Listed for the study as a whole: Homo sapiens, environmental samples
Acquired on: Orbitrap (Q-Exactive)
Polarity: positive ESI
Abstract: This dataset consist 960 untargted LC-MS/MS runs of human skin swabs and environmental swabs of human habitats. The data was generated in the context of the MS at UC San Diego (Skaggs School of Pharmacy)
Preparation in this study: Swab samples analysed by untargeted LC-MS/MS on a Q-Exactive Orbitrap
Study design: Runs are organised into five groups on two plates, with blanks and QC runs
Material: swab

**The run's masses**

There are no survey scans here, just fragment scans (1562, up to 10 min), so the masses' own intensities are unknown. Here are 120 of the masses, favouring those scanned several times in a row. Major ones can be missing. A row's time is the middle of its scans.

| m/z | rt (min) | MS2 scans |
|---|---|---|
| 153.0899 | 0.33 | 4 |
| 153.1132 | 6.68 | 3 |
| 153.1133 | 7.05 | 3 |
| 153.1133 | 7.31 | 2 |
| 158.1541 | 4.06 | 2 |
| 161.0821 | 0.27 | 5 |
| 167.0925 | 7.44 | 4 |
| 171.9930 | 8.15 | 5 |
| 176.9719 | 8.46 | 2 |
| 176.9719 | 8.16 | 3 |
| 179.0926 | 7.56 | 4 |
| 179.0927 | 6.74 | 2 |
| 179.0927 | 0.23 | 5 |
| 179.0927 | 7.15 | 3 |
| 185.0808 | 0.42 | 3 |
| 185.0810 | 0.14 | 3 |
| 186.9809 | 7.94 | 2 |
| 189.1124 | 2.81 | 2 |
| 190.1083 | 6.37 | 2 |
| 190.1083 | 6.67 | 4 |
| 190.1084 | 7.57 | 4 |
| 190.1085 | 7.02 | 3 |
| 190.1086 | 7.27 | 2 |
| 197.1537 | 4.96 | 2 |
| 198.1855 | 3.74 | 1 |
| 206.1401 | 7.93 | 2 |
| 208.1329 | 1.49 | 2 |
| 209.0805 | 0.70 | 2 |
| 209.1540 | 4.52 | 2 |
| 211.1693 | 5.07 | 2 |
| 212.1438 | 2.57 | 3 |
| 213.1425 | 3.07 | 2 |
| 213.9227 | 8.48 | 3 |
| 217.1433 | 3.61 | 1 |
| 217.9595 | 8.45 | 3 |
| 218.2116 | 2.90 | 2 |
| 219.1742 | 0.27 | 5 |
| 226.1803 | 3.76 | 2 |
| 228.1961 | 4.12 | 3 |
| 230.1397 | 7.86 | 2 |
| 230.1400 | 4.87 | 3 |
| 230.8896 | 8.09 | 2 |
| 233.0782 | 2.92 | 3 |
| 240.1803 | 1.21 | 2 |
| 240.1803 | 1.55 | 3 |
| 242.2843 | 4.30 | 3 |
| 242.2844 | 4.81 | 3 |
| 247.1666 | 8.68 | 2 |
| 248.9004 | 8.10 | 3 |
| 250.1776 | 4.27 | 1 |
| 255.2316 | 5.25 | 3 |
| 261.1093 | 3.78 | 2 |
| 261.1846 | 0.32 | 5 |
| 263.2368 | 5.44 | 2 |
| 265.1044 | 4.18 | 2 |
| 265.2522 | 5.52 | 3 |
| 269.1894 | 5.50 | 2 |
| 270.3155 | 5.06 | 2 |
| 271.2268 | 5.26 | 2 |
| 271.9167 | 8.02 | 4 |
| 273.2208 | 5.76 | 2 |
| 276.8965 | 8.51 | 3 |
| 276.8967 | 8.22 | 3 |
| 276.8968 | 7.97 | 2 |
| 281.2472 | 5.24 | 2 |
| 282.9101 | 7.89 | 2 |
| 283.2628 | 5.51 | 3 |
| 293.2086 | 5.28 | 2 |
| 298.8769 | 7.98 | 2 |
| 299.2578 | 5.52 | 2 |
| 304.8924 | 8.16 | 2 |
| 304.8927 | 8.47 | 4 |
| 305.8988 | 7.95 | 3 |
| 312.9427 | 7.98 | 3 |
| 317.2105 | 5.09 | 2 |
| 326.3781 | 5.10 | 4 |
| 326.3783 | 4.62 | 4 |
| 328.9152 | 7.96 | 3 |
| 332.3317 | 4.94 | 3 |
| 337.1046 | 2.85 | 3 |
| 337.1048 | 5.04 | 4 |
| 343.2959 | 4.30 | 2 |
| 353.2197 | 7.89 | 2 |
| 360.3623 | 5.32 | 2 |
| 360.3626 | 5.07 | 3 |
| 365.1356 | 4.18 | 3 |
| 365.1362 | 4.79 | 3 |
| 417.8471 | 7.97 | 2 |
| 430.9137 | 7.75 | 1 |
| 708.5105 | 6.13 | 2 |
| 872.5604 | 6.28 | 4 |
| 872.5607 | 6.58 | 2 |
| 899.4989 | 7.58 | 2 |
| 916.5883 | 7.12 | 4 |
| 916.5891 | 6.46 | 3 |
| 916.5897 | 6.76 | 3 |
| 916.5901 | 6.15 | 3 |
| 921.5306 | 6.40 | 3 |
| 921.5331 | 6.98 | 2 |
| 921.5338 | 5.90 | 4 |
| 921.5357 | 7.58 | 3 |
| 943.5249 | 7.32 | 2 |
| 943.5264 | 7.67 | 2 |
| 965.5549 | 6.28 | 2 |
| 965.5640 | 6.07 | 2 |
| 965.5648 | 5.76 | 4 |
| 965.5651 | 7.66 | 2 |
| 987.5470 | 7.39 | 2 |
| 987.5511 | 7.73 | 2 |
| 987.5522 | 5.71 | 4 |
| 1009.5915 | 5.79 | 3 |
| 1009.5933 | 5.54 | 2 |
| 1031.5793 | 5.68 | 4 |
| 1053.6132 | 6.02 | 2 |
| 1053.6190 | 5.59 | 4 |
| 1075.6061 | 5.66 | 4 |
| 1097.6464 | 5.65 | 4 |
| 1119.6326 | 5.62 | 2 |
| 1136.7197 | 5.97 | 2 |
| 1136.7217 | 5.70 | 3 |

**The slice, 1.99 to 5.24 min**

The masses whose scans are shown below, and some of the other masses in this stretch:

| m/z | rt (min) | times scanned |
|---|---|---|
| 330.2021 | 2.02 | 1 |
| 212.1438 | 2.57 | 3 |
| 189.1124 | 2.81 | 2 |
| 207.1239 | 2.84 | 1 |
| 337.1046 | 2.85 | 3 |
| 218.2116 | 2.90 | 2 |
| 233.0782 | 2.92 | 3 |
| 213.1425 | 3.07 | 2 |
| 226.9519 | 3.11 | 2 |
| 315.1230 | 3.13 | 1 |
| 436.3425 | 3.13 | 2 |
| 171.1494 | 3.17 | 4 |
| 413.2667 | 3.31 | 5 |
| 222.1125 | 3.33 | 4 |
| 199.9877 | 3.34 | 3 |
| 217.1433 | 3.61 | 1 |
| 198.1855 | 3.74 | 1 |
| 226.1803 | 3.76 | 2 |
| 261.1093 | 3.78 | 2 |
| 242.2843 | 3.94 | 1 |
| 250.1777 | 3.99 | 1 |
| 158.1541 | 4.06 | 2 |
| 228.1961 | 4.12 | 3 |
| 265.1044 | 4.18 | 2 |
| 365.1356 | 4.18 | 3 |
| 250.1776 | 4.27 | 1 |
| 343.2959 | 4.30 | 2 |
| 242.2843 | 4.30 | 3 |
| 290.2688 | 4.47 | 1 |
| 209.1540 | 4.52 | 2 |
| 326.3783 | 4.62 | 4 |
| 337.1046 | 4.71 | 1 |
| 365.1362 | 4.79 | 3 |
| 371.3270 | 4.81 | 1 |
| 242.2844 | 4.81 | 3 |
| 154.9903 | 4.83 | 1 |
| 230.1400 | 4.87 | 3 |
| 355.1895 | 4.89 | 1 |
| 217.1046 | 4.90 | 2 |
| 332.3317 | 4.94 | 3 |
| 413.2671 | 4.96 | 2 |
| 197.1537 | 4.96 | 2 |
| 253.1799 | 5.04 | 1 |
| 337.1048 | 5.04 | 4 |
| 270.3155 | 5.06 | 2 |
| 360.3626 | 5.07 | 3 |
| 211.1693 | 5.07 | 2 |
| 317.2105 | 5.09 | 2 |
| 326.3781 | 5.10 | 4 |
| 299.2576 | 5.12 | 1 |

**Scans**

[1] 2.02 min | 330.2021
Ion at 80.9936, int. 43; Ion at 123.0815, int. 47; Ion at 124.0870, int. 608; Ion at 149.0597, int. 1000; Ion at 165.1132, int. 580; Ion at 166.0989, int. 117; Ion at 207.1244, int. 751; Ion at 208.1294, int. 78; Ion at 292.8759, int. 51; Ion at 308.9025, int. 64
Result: Ion formula probably C15H28N3O5+. This scan alone may not settle the call. Estimated probability 0.70.
Assigned peaks: 165.1132: C7H17O4+ | 149.0597: C9H9O2+ | 124.0870: C6H10N3+ | 123.0815: C8H11O+

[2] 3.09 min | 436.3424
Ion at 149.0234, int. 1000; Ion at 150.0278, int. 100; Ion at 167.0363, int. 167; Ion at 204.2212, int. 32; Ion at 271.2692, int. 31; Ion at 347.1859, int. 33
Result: Likely formula C26H42O4 ([M+NH4]+, ion C26H46NO4+). Estimated probability 0.83. Class: Benzene and substituted derivatives.
Assigned peaks: 149.0234: C8H5O3+
Candidates for C26H42O4 [M+NH4]+, with the chance of each: Dinonyl phthalate, CCCCCCCCCOC(=O)c1ccccc1C(=O)OCCCCCCCCC: 0.10 | dinonan-2-yl benzene-1,3-dicarboxylate, CCCCCCCC(C)OC(=O)c1cccc(C(=O)OC(C)CCCCCCC)c1: 0.03 | Di(2,6-dimethyl-4-heptyl) phthalate, CC(C)CC(CC(C)C)OC(=O)c1ccccc1C(=O)OC(CC(C)C)CC(C)C: 0.03 | none of these: 0.84

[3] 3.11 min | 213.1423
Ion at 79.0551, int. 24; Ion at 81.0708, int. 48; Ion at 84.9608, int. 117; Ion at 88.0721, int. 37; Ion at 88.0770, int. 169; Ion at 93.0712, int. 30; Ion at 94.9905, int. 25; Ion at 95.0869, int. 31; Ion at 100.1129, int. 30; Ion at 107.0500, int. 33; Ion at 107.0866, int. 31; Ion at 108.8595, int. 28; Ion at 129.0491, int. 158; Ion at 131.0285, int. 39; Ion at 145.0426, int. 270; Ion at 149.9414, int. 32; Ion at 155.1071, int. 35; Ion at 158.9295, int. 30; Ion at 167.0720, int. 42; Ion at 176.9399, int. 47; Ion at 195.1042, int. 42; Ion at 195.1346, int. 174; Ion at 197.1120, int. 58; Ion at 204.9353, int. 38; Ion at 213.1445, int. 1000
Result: Low-mass fragments fit 100.1129 C6H14N+. Formula: undetermined. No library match.

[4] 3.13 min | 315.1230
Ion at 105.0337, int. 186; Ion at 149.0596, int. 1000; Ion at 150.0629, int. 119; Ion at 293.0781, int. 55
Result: [M+H]+ of C18H18O5; probably Diethylene glycol dibenzoate, O=C(OCCOCCOC(=O)c1ccccc1)c1ccccc1 or a near isomer. Estimated probability 0.89.
Assigned peaks: 149.0596: C9H9O2+ | 105.0337: C7H5O+
Candidates for C18H18O5 [M+H]+, with the chance of each: Diethylene glycol dibenzoate, O=C(OCCOCCOC(=O)c1ccccc1)c1ccccc1: 0.42 | none of these: 0.58

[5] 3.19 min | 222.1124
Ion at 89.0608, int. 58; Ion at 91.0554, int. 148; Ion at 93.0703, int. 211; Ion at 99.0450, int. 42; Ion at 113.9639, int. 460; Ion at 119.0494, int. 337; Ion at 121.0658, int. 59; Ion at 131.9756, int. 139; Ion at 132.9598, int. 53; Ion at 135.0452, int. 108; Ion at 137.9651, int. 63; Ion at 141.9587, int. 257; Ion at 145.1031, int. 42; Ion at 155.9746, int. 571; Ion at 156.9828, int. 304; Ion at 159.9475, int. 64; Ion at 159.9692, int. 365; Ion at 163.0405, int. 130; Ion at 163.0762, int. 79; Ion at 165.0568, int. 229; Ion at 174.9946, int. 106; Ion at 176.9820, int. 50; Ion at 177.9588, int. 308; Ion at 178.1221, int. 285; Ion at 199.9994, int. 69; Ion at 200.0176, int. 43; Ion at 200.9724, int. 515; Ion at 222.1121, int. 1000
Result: Composition C12H16NO3+; not identified further. This scan alone may not settle the call. Some main peaks are unassigned, so the spectrum may be mixed.

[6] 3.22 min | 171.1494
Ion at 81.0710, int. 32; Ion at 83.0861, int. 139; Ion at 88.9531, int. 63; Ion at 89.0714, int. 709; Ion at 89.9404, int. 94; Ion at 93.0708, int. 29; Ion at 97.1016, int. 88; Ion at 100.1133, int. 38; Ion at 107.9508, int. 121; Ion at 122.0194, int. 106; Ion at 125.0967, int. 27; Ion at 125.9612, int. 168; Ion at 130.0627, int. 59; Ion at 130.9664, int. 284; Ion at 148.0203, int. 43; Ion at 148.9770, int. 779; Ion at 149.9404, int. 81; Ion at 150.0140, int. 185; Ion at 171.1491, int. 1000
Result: Ion formula probably C9H19N2O+.

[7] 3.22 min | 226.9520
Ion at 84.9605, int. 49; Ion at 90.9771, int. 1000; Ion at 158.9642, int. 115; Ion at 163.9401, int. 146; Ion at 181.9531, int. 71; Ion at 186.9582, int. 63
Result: Reads as salt cluster ion. Estimated probability 0.80.

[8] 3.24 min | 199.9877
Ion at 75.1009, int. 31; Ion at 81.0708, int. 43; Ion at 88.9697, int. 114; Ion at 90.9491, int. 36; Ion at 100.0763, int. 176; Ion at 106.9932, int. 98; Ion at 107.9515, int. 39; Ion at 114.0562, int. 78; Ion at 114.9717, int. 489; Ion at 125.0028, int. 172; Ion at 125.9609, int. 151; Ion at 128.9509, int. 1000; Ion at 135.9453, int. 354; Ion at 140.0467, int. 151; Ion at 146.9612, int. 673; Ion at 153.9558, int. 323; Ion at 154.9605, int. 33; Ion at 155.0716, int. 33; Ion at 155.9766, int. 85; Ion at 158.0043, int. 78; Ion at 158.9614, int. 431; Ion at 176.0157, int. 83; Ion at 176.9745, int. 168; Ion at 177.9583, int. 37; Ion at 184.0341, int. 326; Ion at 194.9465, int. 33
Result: Reads as inorganic or metal-containing ion. Estimated probability 0.80.

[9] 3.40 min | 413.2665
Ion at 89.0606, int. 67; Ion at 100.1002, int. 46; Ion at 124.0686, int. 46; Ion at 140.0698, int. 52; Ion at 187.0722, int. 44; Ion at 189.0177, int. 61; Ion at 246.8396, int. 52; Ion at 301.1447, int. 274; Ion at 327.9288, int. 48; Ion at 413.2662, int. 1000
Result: Ion formula probably C24H38NaO4+.

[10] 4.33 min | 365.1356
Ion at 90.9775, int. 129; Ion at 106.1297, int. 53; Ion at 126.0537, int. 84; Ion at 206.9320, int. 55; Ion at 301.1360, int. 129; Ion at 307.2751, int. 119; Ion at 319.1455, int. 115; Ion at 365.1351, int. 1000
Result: Ion formula probably C20H22NaO5+. Another ion of the same compound would help confirm this.

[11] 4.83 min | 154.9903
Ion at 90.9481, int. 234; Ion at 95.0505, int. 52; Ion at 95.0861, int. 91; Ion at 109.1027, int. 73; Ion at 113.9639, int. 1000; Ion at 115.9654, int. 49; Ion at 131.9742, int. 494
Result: Probably not a sample metabolite as such: iron adduct ion, FeC4H7N2O+. Estimated probability 0.92.

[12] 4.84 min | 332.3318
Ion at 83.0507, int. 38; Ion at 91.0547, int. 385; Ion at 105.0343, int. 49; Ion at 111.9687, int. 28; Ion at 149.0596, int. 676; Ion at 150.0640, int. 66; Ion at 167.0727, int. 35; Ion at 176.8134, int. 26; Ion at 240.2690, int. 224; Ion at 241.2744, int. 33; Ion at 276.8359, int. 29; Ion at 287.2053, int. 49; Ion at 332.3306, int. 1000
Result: Composition C23H42N+; not identified further.

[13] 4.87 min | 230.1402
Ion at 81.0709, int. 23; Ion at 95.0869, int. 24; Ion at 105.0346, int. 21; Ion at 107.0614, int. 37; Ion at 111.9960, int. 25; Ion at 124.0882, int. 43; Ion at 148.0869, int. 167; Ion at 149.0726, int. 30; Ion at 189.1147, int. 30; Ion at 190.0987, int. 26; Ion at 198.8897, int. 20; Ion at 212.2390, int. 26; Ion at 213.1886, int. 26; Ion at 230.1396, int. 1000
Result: Likely formula C12H15N5 ([M+H]+, ion C12H16N5+). This scan alone may not settle the call. Estimated probability 0.83.
Assigned peaks: 230.1396: precursor | 189.1147: C10H13N4+ loss of C2H3N | 148.0869: C8H10N3+ loss of C4H6N2 | 124.0882: C6H10N3+ | 107.0614: C6H7N2+ | 81.0709: C6H9+
Candidates for C12H15N5 [M+H]+, with the chance of each: Cc1cc(Nc2cc(C)nc(C)n2)nc(C)n1: 0.31 | none of these: 0.69

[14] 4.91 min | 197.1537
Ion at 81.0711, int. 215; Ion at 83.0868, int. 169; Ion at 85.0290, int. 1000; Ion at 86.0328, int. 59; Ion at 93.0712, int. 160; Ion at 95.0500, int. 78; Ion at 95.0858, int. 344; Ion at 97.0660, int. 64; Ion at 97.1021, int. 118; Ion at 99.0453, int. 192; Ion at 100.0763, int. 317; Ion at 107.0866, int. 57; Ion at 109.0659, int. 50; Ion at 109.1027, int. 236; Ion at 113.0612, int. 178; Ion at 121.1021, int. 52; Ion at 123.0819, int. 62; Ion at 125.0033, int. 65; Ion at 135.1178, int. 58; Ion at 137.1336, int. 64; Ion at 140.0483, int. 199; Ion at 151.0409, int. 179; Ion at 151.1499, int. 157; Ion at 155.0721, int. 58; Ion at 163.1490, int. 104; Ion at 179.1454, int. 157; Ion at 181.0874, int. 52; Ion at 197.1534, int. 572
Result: Composition C12H21O2+; not identified further.

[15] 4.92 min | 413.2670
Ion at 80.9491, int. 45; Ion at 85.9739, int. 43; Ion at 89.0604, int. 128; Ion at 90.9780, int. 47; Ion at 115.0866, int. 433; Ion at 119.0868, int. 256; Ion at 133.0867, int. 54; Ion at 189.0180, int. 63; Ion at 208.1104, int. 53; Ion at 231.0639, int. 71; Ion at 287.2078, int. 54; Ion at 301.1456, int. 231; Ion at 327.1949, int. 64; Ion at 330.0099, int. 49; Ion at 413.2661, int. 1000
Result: Composition C24H38NaO4+; not identified further. This scan alone may not settle the call.

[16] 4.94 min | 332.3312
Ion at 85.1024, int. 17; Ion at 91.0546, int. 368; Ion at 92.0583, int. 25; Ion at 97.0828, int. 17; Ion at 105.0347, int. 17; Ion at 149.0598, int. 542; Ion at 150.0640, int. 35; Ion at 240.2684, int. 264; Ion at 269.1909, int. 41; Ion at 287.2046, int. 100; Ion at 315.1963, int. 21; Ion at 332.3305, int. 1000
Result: Composition C23H42N+; not identified further.

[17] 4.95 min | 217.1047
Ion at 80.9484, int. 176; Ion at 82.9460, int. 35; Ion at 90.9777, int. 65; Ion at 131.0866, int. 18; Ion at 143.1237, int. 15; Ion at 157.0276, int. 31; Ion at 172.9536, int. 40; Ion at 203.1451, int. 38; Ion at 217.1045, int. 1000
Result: Reads as inorganic or metal-containing ion. Estimated probability 0.80.

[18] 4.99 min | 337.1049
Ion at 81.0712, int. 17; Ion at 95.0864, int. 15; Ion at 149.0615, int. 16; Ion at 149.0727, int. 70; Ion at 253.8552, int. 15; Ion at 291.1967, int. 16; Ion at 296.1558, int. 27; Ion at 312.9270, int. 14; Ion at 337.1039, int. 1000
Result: Ion formula probably C18H18NaO5+. This scan alone may not settle the call.

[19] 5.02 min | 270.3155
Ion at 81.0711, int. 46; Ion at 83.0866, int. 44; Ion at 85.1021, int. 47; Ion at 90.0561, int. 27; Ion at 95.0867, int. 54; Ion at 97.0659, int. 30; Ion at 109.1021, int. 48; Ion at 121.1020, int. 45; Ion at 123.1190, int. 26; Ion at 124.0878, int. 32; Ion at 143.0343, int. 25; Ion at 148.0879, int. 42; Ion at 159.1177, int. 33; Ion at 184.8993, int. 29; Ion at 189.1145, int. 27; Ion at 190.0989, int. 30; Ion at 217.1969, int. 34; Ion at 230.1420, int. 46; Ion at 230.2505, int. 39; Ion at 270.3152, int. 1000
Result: Ion formula probably C18H40N+.

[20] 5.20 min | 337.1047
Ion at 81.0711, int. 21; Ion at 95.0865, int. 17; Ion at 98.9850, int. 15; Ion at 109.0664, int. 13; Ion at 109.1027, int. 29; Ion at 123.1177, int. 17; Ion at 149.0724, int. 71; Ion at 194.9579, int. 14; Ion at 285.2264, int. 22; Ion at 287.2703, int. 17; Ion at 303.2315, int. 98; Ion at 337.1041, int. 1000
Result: Ion formula probably C18H18NaO5+. This scan alone may not settle the call.

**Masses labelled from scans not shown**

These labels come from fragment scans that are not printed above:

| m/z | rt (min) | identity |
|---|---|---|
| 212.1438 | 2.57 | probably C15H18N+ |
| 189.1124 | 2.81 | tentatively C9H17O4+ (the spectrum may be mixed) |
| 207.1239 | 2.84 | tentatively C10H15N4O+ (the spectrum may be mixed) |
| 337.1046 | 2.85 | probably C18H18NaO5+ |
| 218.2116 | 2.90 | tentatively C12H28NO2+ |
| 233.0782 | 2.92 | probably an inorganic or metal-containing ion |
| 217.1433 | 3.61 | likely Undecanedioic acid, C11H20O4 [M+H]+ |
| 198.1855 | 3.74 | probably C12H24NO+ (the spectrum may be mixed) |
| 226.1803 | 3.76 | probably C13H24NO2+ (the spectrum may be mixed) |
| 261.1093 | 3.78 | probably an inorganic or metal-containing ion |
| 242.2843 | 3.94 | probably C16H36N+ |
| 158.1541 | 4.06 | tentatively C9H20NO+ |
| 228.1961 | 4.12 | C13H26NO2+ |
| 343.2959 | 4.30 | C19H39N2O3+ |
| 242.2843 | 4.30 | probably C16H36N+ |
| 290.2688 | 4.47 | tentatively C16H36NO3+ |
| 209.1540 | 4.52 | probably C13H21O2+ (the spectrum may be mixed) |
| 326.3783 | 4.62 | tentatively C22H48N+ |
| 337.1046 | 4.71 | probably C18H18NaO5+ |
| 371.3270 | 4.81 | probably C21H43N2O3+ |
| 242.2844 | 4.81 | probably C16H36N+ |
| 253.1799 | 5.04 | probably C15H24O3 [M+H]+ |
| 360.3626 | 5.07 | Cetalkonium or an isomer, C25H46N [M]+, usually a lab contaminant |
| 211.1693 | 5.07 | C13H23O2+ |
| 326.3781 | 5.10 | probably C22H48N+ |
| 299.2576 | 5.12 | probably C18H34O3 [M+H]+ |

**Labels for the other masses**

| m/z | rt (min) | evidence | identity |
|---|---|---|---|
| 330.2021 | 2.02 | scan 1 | tentatively C15H28N3O5+ |
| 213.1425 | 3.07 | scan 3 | unknown |
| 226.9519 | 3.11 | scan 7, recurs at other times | probably a salt cluster ion (perhaps background, or a peak's tail) |
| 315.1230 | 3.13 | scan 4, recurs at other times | likely Diethylene glycol dibenzoate or an isomer, C18H18O5 [M+H]+, usually a lab contaminant (perhaps background, or a peak's tail) |
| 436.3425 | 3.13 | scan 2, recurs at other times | probably C26H42O4 [M+NH4]+ (perhaps background, or a peak's tail) |
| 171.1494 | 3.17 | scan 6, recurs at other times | tentatively C9H19N2O+ (perhaps background, or a peak's tail) |
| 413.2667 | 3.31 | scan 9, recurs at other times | tentatively C24H38NaO4+ (perhaps background, or a peak's tail) |
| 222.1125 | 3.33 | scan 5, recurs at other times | probably C12H16NO3+ (the spectrum may be mixed) (perhaps background, or a peak's tail) |
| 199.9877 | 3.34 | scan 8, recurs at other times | probably an inorganic or metal-containing ion (perhaps background, or a peak's tail) |
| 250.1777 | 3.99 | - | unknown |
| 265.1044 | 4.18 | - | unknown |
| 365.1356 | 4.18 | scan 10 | tentatively C20H22NaO5+ |
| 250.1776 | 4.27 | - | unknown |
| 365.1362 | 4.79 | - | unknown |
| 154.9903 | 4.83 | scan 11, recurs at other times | probably an iron adduct ion (perhaps background, or a peak's tail) |
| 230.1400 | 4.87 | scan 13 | probably C12H15N5 [M+H]+ |
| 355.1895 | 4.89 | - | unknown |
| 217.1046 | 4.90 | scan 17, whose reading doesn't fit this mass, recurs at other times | unknown (perhaps background, or a peak's tail) |
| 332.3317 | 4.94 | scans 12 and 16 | probably C23H42N+ |
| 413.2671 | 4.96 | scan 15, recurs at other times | probably C24H38NaO4+ (perhaps background, or a peak's tail) |
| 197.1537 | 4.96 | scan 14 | probably C12H21O2+ |
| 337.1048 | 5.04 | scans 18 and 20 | tentatively C18H18NaO5+ |
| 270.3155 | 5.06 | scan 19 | tentatively C18H40N+ |
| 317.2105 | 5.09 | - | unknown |